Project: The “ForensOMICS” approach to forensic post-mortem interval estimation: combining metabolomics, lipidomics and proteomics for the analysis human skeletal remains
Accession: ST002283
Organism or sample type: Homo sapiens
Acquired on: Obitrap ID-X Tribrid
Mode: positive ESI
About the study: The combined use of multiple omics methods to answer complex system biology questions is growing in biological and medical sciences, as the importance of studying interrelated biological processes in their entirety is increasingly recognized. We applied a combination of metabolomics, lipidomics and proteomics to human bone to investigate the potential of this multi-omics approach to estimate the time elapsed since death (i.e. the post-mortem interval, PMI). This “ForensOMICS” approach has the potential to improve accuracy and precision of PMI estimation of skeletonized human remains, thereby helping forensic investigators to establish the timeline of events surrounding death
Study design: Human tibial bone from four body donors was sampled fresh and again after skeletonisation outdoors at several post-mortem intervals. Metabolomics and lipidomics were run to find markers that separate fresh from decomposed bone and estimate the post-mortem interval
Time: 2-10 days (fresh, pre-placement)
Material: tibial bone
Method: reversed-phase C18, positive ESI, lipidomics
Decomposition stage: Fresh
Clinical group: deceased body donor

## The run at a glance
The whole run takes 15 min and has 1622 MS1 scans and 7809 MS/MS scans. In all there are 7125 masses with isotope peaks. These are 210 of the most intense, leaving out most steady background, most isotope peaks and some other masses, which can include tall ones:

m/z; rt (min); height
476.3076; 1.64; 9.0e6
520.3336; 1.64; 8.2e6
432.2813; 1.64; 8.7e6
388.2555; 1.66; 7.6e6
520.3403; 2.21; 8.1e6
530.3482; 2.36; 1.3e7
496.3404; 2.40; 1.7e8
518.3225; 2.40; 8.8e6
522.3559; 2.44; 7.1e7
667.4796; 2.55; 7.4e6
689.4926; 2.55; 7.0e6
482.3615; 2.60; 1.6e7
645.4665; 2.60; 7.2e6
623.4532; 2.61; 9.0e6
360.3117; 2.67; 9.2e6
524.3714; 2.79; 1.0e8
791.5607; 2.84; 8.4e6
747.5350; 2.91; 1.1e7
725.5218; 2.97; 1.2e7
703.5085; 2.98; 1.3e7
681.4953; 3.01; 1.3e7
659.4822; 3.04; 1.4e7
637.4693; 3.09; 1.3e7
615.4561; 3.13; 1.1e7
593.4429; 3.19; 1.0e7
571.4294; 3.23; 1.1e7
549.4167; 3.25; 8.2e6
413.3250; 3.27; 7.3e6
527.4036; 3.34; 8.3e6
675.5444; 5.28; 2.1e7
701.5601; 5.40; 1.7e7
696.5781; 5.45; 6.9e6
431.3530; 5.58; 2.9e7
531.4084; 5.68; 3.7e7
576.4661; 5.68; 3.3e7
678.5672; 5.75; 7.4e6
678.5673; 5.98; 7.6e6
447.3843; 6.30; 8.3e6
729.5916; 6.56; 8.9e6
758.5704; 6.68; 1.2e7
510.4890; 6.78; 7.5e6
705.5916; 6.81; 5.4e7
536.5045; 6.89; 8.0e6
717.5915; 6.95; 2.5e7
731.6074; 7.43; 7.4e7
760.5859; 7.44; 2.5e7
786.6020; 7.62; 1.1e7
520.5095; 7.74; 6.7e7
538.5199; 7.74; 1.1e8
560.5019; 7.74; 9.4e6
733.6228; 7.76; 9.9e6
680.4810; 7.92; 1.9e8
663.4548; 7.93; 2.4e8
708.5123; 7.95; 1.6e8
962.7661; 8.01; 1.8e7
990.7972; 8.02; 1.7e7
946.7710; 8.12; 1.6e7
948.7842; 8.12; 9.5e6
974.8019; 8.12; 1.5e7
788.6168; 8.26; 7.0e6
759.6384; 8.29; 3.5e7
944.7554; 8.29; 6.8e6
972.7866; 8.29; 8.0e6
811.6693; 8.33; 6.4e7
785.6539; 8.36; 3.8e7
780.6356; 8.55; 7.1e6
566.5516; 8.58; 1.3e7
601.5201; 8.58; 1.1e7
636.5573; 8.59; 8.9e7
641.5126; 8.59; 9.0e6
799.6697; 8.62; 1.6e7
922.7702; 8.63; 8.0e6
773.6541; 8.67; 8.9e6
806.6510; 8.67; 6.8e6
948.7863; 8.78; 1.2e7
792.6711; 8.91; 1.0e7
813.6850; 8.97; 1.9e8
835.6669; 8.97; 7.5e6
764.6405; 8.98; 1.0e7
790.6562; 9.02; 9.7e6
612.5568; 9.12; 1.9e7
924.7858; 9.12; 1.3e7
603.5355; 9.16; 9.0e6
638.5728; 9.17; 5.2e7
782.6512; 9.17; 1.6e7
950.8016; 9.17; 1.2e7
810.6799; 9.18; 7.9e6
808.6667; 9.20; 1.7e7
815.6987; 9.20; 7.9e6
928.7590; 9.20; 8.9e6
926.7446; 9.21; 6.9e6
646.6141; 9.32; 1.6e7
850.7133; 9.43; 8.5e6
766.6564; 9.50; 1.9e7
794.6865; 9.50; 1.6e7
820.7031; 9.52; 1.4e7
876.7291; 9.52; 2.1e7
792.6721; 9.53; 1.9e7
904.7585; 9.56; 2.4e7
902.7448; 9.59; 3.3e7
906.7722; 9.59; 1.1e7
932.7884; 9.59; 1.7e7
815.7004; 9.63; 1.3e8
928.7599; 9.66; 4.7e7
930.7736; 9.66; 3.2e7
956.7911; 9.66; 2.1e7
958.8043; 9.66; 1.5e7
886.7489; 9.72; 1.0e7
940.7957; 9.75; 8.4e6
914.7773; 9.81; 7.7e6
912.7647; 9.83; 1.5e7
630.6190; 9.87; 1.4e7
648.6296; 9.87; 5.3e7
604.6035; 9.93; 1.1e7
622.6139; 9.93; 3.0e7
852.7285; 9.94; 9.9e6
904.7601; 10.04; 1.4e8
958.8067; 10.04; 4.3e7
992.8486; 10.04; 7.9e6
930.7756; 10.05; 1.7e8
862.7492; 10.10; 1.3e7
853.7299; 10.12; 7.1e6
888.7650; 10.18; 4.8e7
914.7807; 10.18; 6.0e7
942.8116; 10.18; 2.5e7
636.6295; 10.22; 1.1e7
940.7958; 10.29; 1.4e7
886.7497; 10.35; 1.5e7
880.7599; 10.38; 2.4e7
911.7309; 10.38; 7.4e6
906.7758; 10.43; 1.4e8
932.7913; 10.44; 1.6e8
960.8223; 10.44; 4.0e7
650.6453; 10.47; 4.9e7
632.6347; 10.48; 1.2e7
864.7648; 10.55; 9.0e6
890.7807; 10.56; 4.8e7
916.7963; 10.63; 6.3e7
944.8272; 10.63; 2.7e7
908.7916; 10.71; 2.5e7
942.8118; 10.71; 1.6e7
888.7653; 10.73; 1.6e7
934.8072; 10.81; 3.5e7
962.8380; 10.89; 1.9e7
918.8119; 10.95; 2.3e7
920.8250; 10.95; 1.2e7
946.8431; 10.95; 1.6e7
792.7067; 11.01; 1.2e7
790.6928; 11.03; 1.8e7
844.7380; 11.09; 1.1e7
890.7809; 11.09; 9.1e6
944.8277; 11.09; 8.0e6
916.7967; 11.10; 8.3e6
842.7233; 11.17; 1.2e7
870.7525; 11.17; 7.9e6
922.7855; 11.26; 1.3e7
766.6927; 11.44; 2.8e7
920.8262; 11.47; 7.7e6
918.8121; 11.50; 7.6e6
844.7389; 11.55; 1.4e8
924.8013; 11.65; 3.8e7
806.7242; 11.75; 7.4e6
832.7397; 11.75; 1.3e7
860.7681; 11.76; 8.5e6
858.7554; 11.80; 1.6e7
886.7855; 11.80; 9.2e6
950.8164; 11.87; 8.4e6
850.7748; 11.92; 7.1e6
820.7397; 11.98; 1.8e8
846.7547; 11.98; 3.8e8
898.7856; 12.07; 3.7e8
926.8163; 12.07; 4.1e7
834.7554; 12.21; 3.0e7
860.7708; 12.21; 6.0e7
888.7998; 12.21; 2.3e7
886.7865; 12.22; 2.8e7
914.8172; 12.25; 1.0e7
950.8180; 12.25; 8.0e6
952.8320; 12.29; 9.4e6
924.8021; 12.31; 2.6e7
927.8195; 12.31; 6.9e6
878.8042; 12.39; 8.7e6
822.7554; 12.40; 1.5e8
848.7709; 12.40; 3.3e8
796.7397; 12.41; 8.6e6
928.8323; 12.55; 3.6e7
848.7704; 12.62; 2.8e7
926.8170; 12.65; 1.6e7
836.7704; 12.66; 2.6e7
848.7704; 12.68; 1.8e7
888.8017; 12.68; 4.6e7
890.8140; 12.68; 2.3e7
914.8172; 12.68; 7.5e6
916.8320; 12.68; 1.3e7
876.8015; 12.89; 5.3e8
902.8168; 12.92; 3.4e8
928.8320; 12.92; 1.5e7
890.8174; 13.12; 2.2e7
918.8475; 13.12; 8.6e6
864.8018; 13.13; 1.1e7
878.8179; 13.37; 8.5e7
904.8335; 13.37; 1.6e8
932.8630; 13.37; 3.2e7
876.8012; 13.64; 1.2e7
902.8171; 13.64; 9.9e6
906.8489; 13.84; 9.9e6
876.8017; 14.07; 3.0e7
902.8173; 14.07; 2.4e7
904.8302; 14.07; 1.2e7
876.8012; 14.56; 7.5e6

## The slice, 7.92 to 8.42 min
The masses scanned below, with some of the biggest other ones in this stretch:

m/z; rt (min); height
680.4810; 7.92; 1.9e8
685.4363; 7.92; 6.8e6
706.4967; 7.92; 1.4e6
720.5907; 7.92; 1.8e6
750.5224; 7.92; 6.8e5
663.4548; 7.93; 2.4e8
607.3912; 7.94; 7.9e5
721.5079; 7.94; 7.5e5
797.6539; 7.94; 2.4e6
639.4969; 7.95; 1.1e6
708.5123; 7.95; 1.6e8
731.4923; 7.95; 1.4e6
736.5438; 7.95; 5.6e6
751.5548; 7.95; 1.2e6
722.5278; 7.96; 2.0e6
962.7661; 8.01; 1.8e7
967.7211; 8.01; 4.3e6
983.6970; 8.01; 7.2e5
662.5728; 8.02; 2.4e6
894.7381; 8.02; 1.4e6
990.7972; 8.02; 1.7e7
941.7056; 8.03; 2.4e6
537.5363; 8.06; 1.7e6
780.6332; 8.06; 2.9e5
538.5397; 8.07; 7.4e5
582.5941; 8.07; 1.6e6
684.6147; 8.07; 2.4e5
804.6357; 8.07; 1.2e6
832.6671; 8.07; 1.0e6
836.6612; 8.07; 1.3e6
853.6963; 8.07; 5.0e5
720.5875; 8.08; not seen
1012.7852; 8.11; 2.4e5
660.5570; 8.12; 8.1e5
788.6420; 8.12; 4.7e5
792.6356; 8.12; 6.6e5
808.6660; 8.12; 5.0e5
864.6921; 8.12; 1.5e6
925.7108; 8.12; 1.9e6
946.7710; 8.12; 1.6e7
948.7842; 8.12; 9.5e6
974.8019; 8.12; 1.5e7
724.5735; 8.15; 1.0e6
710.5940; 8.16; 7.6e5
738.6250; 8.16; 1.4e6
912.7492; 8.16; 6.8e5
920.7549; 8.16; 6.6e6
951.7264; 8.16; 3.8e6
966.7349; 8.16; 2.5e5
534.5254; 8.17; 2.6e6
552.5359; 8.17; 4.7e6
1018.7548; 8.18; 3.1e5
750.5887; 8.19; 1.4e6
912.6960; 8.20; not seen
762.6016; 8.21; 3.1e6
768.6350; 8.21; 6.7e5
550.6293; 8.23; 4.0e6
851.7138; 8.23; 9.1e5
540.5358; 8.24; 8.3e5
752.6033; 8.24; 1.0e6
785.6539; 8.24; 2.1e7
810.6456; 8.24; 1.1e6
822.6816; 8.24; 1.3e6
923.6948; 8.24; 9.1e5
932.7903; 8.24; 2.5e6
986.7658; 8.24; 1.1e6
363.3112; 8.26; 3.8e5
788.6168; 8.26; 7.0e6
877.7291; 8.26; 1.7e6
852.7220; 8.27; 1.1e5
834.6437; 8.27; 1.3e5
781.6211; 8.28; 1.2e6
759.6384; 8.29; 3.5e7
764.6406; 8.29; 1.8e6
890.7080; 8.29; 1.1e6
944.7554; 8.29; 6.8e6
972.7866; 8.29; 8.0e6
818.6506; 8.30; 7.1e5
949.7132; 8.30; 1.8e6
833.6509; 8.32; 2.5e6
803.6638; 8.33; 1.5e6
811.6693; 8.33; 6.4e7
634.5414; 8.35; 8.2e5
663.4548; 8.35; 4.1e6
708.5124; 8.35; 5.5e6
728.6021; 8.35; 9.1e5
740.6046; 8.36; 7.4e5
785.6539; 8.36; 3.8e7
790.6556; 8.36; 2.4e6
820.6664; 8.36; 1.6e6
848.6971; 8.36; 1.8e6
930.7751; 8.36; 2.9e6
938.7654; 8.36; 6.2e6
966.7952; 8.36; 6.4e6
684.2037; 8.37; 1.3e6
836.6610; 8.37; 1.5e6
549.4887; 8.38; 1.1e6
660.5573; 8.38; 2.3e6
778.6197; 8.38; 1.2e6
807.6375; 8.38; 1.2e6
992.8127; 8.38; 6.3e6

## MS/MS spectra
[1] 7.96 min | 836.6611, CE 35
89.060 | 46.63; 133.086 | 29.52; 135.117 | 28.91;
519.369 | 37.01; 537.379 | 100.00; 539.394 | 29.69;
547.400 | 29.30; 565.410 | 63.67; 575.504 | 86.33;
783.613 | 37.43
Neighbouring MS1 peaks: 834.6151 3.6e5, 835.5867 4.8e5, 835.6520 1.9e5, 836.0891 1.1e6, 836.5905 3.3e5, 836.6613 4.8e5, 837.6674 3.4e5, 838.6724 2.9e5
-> Best ion formula, uncertain: C49H90NO9+. The spectrum may be mixed.
Peaks:
- 135.117: C10H15+
- 519.369: C31H51O6+
- 537.379: C31H53O7+
- 539.394: C31H55O7+
- 547.400: C33H55O6+
- 565.410: C33H57O7+
- 575.504: C37H67O4+
- 783.613: C49H83O7+ (loss of 2 H2O + NH3)

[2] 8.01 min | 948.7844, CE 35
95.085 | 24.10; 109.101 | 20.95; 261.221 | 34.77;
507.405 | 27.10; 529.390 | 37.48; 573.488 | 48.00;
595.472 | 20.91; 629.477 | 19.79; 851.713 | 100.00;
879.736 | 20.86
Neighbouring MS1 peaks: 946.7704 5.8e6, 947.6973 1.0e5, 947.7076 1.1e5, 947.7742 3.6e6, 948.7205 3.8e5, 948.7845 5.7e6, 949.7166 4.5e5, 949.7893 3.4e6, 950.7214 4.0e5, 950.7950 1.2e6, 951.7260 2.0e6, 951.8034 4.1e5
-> Fragments with one fitting formula: 109.101 C8H13+, 95.085 C7H11+.

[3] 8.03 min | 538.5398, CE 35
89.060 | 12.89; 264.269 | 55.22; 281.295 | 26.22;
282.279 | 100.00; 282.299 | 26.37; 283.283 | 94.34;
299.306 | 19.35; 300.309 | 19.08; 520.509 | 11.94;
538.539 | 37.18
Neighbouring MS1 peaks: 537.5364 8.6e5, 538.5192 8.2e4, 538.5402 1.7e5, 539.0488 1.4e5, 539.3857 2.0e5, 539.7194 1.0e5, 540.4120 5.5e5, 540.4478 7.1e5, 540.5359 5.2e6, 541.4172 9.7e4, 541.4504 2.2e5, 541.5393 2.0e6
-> Tentatively N-[2-(hexadecanoylamino)ethyl]hexadecanamide, CCCCCCCCCCCCCCCC(=O)NCCNC(=O)CCCCCCCCCCCCCCC or a related isomer (C34H68N2O2, [M+H]+). What was isolated is the M+1 isotope of that ion. The spectrum may be mixed.

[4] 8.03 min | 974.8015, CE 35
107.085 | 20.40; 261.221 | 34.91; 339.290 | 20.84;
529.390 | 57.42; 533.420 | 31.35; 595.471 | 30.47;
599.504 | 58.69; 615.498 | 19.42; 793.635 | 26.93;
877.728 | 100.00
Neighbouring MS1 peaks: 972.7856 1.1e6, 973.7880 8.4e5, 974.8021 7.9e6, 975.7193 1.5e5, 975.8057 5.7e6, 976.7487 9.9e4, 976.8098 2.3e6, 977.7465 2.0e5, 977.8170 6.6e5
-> Fragments with one fitting formula: 107.085 C8H11+.

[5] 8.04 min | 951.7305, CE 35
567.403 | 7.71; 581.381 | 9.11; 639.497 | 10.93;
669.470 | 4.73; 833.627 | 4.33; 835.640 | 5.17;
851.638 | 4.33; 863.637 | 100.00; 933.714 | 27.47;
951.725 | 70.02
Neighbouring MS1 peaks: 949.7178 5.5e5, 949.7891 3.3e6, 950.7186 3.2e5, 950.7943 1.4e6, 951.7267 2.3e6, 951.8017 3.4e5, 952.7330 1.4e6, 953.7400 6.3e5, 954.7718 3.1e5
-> Best ion formula, uncertain: C57H100NaO9+.
Peaks:
- 581.381: C34H54NaO6+
- 833.627: C51H86NaO7+ (loss of C6H14O2)
- 835.640: C51H88NaO7+ (loss of C6H12O2)
- 851.638: C51H88NaO8+ (loss of C6H12O)
- 863.637: C52H88NaO8+ (loss of C5H12O)
- 933.714: C57H98NaO8+ (loss of H2O)
- 951.725: C57H100NaO9+ precursor

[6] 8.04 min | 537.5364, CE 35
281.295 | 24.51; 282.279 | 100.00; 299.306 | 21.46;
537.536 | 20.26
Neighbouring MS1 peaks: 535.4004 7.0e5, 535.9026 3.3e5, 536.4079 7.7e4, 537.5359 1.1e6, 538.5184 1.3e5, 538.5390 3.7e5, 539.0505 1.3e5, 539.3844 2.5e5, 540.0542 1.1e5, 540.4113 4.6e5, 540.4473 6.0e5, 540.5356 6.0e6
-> Likely N-[2-(hexadecanoylamino)ethyl]hexadecanamide, CCCCCCCCCCCCCCCC(=O)NCCNC(=O)CCCCCCCCCCCCCCC or a close isomer (C34H68N2O2, [M+H]+). Likely class: Fatty Acyls.
Peaks:
- 281.295: C18H37N2+
- 282.279: C18H36NO+
- 299.306: C18H39N2O+
- 537.536: C34H69N2O2+ precursor

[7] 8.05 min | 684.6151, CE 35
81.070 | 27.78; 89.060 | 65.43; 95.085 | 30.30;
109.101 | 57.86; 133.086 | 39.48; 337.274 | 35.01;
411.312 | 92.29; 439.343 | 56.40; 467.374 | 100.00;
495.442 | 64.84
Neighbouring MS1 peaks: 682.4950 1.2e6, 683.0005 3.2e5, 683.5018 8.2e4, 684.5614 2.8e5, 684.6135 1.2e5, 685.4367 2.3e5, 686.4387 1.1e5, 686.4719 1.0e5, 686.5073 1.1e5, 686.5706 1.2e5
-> Best ion formula, uncertain: C41H82NO6+. The spectrum may be mixed.
Peaks:
- 81.070: C6H9+
- 95.085: C7H11+
- 109.101: C8H13+
- 337.274: C21H37O3+
- 495.442: C31H59O4+ (loss of C10H23NO2)

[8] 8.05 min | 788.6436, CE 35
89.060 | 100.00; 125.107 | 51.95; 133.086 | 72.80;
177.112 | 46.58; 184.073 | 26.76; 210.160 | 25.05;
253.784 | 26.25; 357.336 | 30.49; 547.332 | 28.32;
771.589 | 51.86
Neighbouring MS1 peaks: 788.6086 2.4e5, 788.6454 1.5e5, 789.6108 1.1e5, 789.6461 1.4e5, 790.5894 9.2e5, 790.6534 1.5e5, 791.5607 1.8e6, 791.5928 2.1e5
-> Fragments with one fitting formula: 133.086 C6H13O3+, 125.107 C7H13N2+, 89.060 C4H9O2+. Often a marker: 133.086 (polyethylene glycol unit), 89.060 (polyethylene glycol unit); isomers are possible. The spectrum may be mixed.

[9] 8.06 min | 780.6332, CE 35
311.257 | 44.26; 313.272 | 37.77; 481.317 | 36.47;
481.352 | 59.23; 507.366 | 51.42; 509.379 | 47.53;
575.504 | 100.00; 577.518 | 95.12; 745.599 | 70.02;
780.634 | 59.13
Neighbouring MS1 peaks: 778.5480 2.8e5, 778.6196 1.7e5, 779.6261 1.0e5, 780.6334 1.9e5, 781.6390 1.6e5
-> No annotation.

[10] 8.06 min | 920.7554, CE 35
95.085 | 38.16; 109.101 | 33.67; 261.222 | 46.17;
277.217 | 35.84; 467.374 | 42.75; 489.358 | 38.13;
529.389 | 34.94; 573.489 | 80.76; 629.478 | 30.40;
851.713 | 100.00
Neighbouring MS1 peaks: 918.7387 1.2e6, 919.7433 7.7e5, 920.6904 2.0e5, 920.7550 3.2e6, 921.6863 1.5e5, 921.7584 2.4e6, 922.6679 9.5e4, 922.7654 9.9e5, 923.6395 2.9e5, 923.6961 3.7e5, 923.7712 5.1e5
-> Best ion formula, uncertain: C55H102NO9+.
Peaks:
- 95.085: C7H11+
- 109.101: C8H13+
- 261.222: C18H29O+
- 277.217: C18H29O2+
- 467.374: C28H51O5+
- 489.358: C30H49O5+
- 573.489: C37H65O4+

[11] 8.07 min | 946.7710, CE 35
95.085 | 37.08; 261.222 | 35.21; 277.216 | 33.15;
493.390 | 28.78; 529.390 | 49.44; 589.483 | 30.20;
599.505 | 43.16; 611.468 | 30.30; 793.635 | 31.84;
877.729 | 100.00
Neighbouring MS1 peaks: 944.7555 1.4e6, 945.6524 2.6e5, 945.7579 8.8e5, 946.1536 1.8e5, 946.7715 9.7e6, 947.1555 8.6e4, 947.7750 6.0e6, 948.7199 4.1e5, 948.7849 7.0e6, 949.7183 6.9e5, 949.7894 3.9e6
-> Best ion formula, uncertain: C57H104NO9+.
Peaks:
- 95.085: C7H11+
- 261.222: C18H29O+
- 277.216: C18H29O2+
- 493.390: C30H53O5+
- 529.390: C33H53O5+
- 589.483: C37H65O5+
- 599.505: C39H67O4+

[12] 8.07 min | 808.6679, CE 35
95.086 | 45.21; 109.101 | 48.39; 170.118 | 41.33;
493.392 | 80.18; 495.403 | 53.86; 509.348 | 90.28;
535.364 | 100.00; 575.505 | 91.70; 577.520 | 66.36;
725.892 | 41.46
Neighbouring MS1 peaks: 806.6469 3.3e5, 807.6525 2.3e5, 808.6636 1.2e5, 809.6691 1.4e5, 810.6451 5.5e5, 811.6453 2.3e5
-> Fragments with one fitting formula: 170.118 C9H16NO2+, 109.101 C8H13+, 95.086 C7H11+.

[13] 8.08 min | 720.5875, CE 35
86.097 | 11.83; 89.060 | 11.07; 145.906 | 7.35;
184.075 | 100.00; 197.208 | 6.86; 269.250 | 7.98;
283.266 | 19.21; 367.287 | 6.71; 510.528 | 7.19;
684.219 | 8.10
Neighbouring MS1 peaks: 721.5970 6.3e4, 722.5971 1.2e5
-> Fragments with one fitting formula: 89.060 C4H9O2+, 86.097 C5H12N+.

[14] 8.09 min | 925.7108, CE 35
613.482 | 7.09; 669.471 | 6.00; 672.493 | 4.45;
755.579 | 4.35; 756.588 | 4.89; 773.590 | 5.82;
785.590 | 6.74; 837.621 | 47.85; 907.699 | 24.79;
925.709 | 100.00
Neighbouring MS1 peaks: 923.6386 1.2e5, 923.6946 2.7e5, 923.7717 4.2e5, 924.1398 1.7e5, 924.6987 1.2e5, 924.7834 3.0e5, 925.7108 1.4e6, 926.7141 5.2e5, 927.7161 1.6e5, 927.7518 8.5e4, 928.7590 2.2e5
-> Best ion formula, uncertain: C55H98NaO9+.
Peaks:
- 669.471: C39H66NaO7+
- 837.621: C50H86NaO8+ (loss of C5H12O)
- 907.699: C55H96NaO8+ (loss of H2O)
- 925.709: C55H98NaO9+ precursor

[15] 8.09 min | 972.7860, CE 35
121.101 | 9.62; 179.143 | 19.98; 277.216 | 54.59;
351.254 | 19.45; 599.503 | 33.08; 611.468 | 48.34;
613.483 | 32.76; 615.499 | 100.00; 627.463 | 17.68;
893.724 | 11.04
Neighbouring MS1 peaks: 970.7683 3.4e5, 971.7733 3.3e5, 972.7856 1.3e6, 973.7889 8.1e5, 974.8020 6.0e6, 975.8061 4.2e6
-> Fragments with one fitting formula: 121.101 C9H13+.

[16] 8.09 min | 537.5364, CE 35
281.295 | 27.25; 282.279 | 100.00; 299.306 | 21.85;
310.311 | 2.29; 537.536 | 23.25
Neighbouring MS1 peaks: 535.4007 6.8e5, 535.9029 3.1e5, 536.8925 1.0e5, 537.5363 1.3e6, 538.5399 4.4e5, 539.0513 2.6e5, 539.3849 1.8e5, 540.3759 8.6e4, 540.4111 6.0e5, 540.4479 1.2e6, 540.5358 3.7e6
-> Likely N-[2-(hexadecanoylamino)ethyl]hexadecanamide, CCCCCCCCCCCCCCCC(=O)NCCNC(=O)CCCCCCCCCCCCCCC or a close isomer (C34H68N2O2, [M+H]+). Likely class: Fatty Acyls.
Peaks:
- 281.295: C18H37N2+
- 282.279: C18H36NO+
- 299.306: C18H39N2O+
- 537.536: C34H69N2O2+ precursor

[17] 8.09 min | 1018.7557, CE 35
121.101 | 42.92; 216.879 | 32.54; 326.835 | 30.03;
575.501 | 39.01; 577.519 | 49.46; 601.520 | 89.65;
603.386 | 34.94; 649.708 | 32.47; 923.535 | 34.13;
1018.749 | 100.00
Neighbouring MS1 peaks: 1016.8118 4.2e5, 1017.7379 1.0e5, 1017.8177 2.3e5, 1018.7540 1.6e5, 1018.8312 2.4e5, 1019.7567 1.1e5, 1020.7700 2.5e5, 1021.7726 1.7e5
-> Fragments with one fitting formula: 121.101 C9H13+. The spectrum may be mixed.

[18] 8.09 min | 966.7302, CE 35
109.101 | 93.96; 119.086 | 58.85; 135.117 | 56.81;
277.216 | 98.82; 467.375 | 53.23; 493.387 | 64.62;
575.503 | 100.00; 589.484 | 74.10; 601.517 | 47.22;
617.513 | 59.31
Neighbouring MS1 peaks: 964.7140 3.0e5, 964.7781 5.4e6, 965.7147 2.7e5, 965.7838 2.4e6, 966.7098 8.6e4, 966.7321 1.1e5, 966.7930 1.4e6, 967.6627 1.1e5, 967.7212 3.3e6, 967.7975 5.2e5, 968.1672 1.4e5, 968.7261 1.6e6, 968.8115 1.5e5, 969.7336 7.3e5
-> Fragments with one fitting formula: 135.117 C10H15+, 119.086 C9H11+, 109.101 C8H13+. The spectrum may be mixed.

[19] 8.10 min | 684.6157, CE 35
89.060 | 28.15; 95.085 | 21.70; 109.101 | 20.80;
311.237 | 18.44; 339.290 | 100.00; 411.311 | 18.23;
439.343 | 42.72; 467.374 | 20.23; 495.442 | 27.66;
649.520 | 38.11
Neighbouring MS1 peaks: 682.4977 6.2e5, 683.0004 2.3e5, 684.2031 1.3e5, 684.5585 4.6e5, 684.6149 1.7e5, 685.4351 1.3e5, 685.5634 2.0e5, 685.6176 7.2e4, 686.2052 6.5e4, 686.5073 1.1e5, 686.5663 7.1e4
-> Likely formula C41H78O6 ([M+NH4]+, ion C41H82NO6+). A better scan would help confirm this. The spectrum may be mixed.
Peaks:
- 95.085: C7H11+
- 109.101: C8H13+
- 311.237: C22H31O+
- 339.290: C21H39O3+
- 495.442: C31H59O4+ (loss of C10H23NO2)

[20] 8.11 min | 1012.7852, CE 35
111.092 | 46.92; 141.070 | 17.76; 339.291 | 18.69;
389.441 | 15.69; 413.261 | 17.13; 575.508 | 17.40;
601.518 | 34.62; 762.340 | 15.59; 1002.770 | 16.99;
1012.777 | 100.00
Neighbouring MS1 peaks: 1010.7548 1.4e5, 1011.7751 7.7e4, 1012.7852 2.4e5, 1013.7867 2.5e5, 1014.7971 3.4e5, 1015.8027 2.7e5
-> Fragments with one fitting formula: 141.070 C11H9+, 111.092 C6H11N2+.

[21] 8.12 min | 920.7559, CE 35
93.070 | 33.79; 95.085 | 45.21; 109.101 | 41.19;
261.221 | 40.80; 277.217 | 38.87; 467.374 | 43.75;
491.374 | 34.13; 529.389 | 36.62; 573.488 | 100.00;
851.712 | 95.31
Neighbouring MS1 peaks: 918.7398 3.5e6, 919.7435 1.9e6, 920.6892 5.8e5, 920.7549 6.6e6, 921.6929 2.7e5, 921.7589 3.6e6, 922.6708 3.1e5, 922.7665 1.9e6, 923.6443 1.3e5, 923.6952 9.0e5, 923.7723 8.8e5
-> Best ion formula, uncertain: C55H102NO9+.
Peaks:
- 93.070: C7H9+
- 95.085: C7H11+
- 109.101: C8H13+
- 261.221: C18H29O+
- 277.217: C18H29O2+
- 467.374: C28H51O5+
- 491.374: C30H51O5+
- 573.488: C37H65O4+

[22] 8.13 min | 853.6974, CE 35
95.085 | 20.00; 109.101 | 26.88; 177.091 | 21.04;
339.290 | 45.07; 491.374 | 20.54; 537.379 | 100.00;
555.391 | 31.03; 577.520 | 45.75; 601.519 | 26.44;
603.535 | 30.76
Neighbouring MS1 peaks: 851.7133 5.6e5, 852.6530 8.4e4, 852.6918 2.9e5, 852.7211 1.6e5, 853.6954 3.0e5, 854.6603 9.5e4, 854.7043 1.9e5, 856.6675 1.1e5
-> Fragments with one fitting formula: 109.101 C8H13+, 95.085 C7H11+.

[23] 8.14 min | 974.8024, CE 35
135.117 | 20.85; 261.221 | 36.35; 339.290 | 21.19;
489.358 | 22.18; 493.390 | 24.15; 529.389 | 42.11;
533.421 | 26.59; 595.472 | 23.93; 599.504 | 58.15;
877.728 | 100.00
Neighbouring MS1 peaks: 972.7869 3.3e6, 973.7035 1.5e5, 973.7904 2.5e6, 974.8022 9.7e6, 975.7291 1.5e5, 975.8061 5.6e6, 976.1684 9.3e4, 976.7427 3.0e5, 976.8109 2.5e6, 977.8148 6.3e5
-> Fragments with one fitting formula: 135.117 C10H15+.

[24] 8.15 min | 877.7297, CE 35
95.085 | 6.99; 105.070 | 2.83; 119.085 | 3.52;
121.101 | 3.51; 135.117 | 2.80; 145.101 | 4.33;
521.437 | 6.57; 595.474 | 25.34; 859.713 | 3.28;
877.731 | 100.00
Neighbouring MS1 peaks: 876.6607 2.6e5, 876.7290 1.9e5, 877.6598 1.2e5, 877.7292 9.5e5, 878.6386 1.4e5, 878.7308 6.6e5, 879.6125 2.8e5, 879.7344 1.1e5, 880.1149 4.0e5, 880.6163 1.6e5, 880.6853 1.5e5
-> Best ion formula, uncertain: C57H97O6+.
Peaks:
- 95.085: C7H11+
- 105.070: C8H9+
- 119.085: C9H11+
- 121.101: C9H13+
- 135.117: C10H15+
- 145.101: C11H13+
- 521.437: C36H57O2+
- 595.474: C39H63O4+
- 877.731: C57H97O6+ precursor

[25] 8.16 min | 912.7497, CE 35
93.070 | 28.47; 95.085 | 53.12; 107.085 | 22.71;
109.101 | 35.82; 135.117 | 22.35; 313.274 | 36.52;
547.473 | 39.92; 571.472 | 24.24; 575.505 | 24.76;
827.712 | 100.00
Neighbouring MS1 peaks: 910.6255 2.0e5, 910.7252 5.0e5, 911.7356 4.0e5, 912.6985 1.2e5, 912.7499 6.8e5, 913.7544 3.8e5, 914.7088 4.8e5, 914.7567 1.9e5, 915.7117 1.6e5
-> Fragments with one fitting formula: 135.117 C10H15+, 109.101 C8H13+, 107.085 C8H11+, 95.085 C7H11+, 93.070 C7H9+.

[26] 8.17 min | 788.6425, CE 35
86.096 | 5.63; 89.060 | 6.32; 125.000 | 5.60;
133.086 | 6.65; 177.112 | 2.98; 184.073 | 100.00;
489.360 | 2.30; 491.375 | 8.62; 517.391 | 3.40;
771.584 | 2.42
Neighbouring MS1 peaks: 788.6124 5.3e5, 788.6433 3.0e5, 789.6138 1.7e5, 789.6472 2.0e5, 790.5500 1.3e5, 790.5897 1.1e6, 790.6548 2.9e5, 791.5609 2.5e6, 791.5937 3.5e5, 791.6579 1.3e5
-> Fragments with one fitting formula: 133.086 C6H13O3+, 89.060 C4H9O2+, 86.096 C5H12N+. The spectrum may be mixed.

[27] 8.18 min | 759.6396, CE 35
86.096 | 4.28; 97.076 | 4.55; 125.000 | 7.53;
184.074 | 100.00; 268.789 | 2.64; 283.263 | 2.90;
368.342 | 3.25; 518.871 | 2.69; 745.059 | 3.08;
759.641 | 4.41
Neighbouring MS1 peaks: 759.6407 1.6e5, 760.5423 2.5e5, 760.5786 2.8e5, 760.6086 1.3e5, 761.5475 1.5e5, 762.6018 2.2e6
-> sphingomyelin; SM 38:1;O2; C43H87N2O6P; [M+H]+.
Peaks:
- 86.096: C5H12N+
- 97.076: C5H9N2+
- 125.000: C2H6O4P+
- 184.074: C5H15NO4P+
- 759.641: C43H88N2O6P+ precursor

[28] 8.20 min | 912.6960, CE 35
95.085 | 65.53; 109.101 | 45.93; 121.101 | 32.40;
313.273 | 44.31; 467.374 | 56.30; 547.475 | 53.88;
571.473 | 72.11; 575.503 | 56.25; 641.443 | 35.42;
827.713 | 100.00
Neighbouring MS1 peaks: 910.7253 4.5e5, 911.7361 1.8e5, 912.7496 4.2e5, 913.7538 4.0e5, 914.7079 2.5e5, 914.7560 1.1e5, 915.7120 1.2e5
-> Fragments with one fitting formula: 121.101 C9H13+, 109.101 C8H13+, 95.085 C7H11+.

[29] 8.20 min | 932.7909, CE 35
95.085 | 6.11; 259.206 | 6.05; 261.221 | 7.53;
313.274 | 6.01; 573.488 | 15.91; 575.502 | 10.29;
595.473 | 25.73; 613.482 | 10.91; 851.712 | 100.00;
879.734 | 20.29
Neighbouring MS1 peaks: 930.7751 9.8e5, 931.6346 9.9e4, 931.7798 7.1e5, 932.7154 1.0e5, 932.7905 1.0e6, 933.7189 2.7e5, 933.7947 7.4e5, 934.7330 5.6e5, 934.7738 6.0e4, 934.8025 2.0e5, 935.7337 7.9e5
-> Fragments with one fitting formula: 95.085 C7H11+.

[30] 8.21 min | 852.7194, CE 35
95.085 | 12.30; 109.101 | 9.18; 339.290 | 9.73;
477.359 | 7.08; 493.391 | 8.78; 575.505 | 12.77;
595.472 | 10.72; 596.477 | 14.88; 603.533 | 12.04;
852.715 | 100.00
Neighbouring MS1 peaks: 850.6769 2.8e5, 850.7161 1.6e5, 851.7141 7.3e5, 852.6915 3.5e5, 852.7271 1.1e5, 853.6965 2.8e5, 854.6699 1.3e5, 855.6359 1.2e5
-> Best ion formula, uncertain: C55H95O6+. The spectrum may be mixed.

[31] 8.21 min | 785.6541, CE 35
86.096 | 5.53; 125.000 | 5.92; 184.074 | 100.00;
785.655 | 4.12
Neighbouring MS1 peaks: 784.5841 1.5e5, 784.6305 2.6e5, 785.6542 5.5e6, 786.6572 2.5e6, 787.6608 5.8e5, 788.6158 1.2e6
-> Lipid SM 40:2;O2 (C45H89N2O6P, [M+H]+); chains and positions are not fixed.
Peaks:
- 86.096: C5H12N+
- 125.000: C2H6O4P+
- 184.074: C5H15NO4P+
- 785.655: C45H90N2O6P+ precursor

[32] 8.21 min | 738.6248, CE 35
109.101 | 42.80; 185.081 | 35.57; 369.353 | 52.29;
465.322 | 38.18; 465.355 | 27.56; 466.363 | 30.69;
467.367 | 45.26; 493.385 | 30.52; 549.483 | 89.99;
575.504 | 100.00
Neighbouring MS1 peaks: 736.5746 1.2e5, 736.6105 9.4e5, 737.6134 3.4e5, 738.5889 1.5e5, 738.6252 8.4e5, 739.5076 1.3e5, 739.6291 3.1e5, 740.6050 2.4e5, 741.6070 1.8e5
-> Best ion formula, uncertain: C44H84NO7+.

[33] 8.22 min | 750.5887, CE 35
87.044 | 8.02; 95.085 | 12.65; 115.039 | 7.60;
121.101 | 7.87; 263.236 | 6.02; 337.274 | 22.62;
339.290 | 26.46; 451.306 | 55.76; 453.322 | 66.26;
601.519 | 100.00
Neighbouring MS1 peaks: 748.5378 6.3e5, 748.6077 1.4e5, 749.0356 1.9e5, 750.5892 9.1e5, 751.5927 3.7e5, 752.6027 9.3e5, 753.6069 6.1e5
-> Best ion formula, uncertain: C44H80NO8+.
Peaks:
- 87.044: C4H7O2+
- 95.085: C7H11+
- 115.039: C5H7O3+
- 121.101: C9H13+
- 263.236: C18H31O+
- 337.274: C21H37O3+
- 339.290: C21H39O3+
- 451.306: C26H43O6+
- 453.322: C26H45O6+
- 601.519: C39H69O4+ (loss of C5H11NO4)

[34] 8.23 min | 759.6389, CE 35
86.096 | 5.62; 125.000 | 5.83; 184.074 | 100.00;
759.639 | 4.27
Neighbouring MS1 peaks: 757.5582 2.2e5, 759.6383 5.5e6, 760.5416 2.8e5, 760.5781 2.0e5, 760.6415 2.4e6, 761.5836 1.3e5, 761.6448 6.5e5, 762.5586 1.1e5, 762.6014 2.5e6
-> Likely formula C43H87N2O6P ([M+H]+, ion C43H88N2O6P+). Likely class: Sphingolipids.
Peaks:
- 86.096: C5H12N+
- 125.000: C2H6O4P+
- 184.074: C5H15NO4P+
- 759.639: C43H88N2O6P+ precursor

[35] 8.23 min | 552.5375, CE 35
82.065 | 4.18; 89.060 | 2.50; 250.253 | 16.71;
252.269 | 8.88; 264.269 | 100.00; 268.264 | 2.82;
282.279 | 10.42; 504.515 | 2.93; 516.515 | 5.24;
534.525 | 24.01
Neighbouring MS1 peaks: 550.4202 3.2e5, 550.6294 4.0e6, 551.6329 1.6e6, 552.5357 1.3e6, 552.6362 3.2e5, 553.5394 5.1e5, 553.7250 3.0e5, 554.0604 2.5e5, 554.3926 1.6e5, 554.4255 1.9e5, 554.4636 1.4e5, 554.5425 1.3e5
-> The fragments point to ceramide: Cer 18:1;O2/17:0, C35H69NO3, [M+H]+.
Peaks:
- 82.065: C5H8N+
- 250.253: C17H32N+
- 252.269: C17H34N+
- 264.269: C18H34N+
- 282.279: C18H36NO+
- 516.515: C35H66NO+ (loss of 2 H2O)
- 534.525: C35H68NO2+ (loss of H2O)

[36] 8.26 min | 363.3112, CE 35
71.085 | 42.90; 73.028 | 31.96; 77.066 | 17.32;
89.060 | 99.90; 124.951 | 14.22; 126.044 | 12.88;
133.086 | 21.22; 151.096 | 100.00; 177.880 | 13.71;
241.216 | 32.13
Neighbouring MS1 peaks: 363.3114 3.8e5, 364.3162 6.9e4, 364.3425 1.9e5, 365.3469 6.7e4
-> Likely formula C20H42O5 ([M+H]+, ion C20H43O5+).
Chance of each structure for C20H42O5 [M+H]+:
- 3,6,9,12-Tetraoxatetracosan-1-ol, CCCCCCCCCCCCOCCOCCOCCOCCO, p=0.17
- not listed, p=0.83
Peaks:
- 71.085: C5H11+
- 73.028: C3H5O2+
- 151.096: C6H15O4+

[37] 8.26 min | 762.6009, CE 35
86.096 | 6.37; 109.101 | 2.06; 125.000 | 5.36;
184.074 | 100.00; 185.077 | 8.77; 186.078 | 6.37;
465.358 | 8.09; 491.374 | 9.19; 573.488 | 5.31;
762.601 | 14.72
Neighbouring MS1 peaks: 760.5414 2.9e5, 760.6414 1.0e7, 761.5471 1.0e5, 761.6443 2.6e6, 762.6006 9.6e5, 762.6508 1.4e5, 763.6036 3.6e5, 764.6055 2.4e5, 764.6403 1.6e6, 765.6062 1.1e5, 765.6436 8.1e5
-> phosphatidylcholine; PC 34:0; C42H84NO8P; [M+H]+.
Peaks:
- 86.096: C5H12N+
- 125.000: C2H6O4P+
- 184.074: C5H15NO4P+
- 762.601: C42H85NO8P+ precursor

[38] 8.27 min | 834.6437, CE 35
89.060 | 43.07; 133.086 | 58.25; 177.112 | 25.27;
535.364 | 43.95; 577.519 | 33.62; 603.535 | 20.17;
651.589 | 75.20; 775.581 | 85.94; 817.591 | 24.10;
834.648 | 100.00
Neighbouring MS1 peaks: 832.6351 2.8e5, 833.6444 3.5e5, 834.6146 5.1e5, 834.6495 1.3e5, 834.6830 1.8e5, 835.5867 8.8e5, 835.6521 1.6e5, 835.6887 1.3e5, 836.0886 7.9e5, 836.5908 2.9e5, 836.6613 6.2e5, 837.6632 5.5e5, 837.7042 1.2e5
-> Fragments with one fitting formula: 133.086 C6H13O3+, 89.060 C4H9O2+. Often a marker: 133.086 (polyethylene glycol unit), 89.060 (polyethylene glycol unit); isomers are possible. The spectrum may be mixed.

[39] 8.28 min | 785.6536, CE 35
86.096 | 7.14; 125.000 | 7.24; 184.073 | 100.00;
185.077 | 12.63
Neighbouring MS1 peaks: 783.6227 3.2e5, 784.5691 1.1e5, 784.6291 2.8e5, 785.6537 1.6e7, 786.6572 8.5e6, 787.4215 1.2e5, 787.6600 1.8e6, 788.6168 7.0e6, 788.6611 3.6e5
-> Level 3: SM 40:2;O2 | C45H89N2O6P | [M+H]+.
Peaks:
- 86.096: C5H12N+
- 125.000: C2H6O4P+
- 184.073: C5H15NO4P+

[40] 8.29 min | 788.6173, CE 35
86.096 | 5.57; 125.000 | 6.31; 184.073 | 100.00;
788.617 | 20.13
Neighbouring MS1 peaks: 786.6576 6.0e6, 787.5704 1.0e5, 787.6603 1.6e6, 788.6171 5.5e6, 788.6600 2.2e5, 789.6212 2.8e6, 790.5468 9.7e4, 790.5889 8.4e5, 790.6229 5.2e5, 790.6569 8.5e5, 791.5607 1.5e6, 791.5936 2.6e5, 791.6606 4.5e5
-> Fragments are those of a phosphatidylcholine. Mass fits PC 36:1, C44H86NO8P, as [M+H]+.
Peaks:
- 86.096: C5H12N+
- 125.000: C2H6O4P+
- 184.073: C5H15NO4P+
- 788.617: C44H87NO8P+ precursor

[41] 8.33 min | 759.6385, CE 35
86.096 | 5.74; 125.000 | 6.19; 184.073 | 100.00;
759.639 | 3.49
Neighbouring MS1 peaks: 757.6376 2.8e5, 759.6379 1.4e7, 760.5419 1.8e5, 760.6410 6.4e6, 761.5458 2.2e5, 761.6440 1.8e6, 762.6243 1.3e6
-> Likely formula C43H87N2O6P ([M+H]+, ion C43H88N2O6P+). Likely class: Sphingolipids.
Peaks:
- 86.096: C5H12N+
- 125.000: C2H6O4P+
- 184.073: C5H15NO4P+
- 759.639: C43H88N2O6P+ precursor

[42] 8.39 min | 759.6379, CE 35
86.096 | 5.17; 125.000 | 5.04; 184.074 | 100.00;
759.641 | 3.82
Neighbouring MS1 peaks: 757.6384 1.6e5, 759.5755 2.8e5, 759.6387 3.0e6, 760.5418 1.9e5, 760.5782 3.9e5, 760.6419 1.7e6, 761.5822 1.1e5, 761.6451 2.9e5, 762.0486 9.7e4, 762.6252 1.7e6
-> Likely formula C43H87N2O6P ([M+H]+, ion C43H88N2O6P+). Likely class: Sphingolipids.
Peaks:
- 86.096: C5H12N+
- 125.000: C2H6O4P+
- 184.074: C5H15NO4P+
- 759.641: C43H88N2O6P+ precursor

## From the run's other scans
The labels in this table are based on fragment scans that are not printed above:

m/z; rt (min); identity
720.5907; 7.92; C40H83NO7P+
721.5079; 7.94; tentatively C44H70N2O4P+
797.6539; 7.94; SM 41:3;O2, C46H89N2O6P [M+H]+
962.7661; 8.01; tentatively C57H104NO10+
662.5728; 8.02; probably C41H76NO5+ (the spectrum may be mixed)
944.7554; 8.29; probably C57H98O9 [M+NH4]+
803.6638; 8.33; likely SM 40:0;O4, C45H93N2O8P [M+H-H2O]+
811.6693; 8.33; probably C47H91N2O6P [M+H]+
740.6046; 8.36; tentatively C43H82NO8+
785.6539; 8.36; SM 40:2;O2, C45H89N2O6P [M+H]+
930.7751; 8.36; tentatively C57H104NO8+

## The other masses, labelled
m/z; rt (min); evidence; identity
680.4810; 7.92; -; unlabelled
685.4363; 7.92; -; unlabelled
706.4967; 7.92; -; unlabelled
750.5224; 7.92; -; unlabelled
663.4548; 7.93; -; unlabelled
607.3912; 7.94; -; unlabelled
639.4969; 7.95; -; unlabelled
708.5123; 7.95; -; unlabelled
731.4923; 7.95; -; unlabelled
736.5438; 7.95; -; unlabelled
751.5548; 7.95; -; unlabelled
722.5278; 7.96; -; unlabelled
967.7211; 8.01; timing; probably [M+Na]+ of the molecule that gives 962.7661 (tentatively C57H100O10)
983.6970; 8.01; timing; probably [M+K]+ of the molecule that gives 962.7661 (tentatively C57H100O10)
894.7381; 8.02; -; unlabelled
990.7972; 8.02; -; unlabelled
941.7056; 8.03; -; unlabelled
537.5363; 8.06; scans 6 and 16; likely N-[2-(hexadecanoylamino)ethyl]hexadecanamide or an isomer, C34H68N2O2 [M+H]+, usually a lab contaminant
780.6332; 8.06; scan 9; unlabelled
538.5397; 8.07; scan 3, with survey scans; probably an isotope peak of 537.5363
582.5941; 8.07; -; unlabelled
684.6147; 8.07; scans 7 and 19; probably C41H78O6 [M+NH4]+ (the spectrum may be mixed)
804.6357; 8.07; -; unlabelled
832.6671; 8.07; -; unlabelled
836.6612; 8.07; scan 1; tentatively C49H90NO9+ (the spectrum may be mixed)
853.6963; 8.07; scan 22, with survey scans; probably an isotope peak of 852.6931
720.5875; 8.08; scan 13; unlabelled
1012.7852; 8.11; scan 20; unlabelled
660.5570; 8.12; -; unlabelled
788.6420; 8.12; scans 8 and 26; unlabelled
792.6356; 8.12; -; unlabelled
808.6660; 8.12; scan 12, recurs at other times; unlabelled (perhaps background, or a peak's tail)
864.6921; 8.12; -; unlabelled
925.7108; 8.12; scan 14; tentatively C55H98NaO9+
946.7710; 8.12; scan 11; tentatively C57H104NO9+
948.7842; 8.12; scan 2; unlabelled
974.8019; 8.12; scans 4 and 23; unlabelled
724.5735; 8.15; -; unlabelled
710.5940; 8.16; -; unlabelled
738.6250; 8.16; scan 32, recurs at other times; tentatively C44H84NO7+ (perhaps background, or a peak's tail)
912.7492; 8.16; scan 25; unlabelled
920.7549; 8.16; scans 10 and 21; tentatively C55H102NO9+
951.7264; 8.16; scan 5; tentatively C57H100NaO9+
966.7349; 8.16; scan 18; unlabelled
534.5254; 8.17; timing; probably [M+H-H2O]+ of the molecule that gives 552.5359 (Cer 18:1;O2/17:0)
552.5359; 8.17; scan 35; Cer 18:1;O2/17:0, C35H69NO3 [M+H]+
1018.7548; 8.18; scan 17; unlabelled
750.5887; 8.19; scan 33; tentatively C44H80NO8+
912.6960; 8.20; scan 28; unlabelled
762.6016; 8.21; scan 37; PC 34:0, C42H84NO8P [M+H]+
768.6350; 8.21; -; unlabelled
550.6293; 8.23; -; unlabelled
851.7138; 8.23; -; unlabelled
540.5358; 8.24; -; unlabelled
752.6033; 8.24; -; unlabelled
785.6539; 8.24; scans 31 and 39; SM 40:2;O2, C45H89N2O6P [M+H]+
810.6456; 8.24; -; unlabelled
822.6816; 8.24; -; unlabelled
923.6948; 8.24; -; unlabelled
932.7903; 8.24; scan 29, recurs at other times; unlabelled (perhaps background, or a peak's tail)
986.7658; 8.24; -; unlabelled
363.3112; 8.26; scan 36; probably C20H42O5 [M+H]+
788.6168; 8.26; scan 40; PC 36:1, C44H86NO8P [M+H]+
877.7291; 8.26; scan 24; tentatively C57H97O6+
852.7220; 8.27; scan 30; perhaps an isotope peak of C55H95O6+
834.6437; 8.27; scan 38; unlabelled
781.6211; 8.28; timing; probably [M+Na]+ of the molecule that gives 759.6384 (SM 38:1;O2)
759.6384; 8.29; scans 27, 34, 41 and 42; SM 38:1;O2, C43H87N2O6P [M+H]+
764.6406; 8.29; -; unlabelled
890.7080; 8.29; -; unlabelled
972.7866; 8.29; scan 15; unlabelled
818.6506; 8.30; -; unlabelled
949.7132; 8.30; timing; probably [M+Na]+ of the molecule that gives 944.7554 (C57H98O9)
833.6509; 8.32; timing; probably [M+Na]+ of the molecule that gives 811.6693 (C47H91N2O6P)
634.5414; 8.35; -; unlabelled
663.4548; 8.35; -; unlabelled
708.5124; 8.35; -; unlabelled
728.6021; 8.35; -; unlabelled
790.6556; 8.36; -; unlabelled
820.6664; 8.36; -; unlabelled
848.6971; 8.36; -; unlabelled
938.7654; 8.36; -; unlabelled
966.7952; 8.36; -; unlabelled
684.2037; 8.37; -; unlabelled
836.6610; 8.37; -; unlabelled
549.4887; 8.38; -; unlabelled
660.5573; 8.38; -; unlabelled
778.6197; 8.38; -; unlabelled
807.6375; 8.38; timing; probably [M+Na]+ of the molecule that gives 785.6539 (SM 40:2;O2)
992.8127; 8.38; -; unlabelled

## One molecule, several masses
- At 8.01 min, 3 masses probably come from one molecule, C57H100O10: 962.7661 [M+NH4]+, 967.7211 [M+Na]+ and 983.6970 [M+K]+.
- At 8.17 min, 2 masses probably come from one molecule, Cer 18:1;O2/17:0 (C35H69NO3): 552.5359 [M+H]+ and 534.5254 [M+H-H2O]+.
- At 8.29 min, 2 masses probably come from one molecule, SM 38:1;O2 (C43H87N2O6P): 759.6384 [M+H]+ and 781.6211 [M+Na]+.
- At 8.29 min, 2 masses probably come from one molecule, C57H98O9: 944.7554 [M+NH4]+ and 949.7132 [M+Na]+.
- At 8.33 min, 2 masses probably come from one molecule, C47H91N2O6P: 811.6693 [M+H]+ and 833.6509 [M+Na]+.
- At 8.36 min, 2 masses probably come from one molecule, SM 40:2;O2 (C45H89N2O6P): 785.6539 [M+H]+ and 807.6375 [M+Na]+.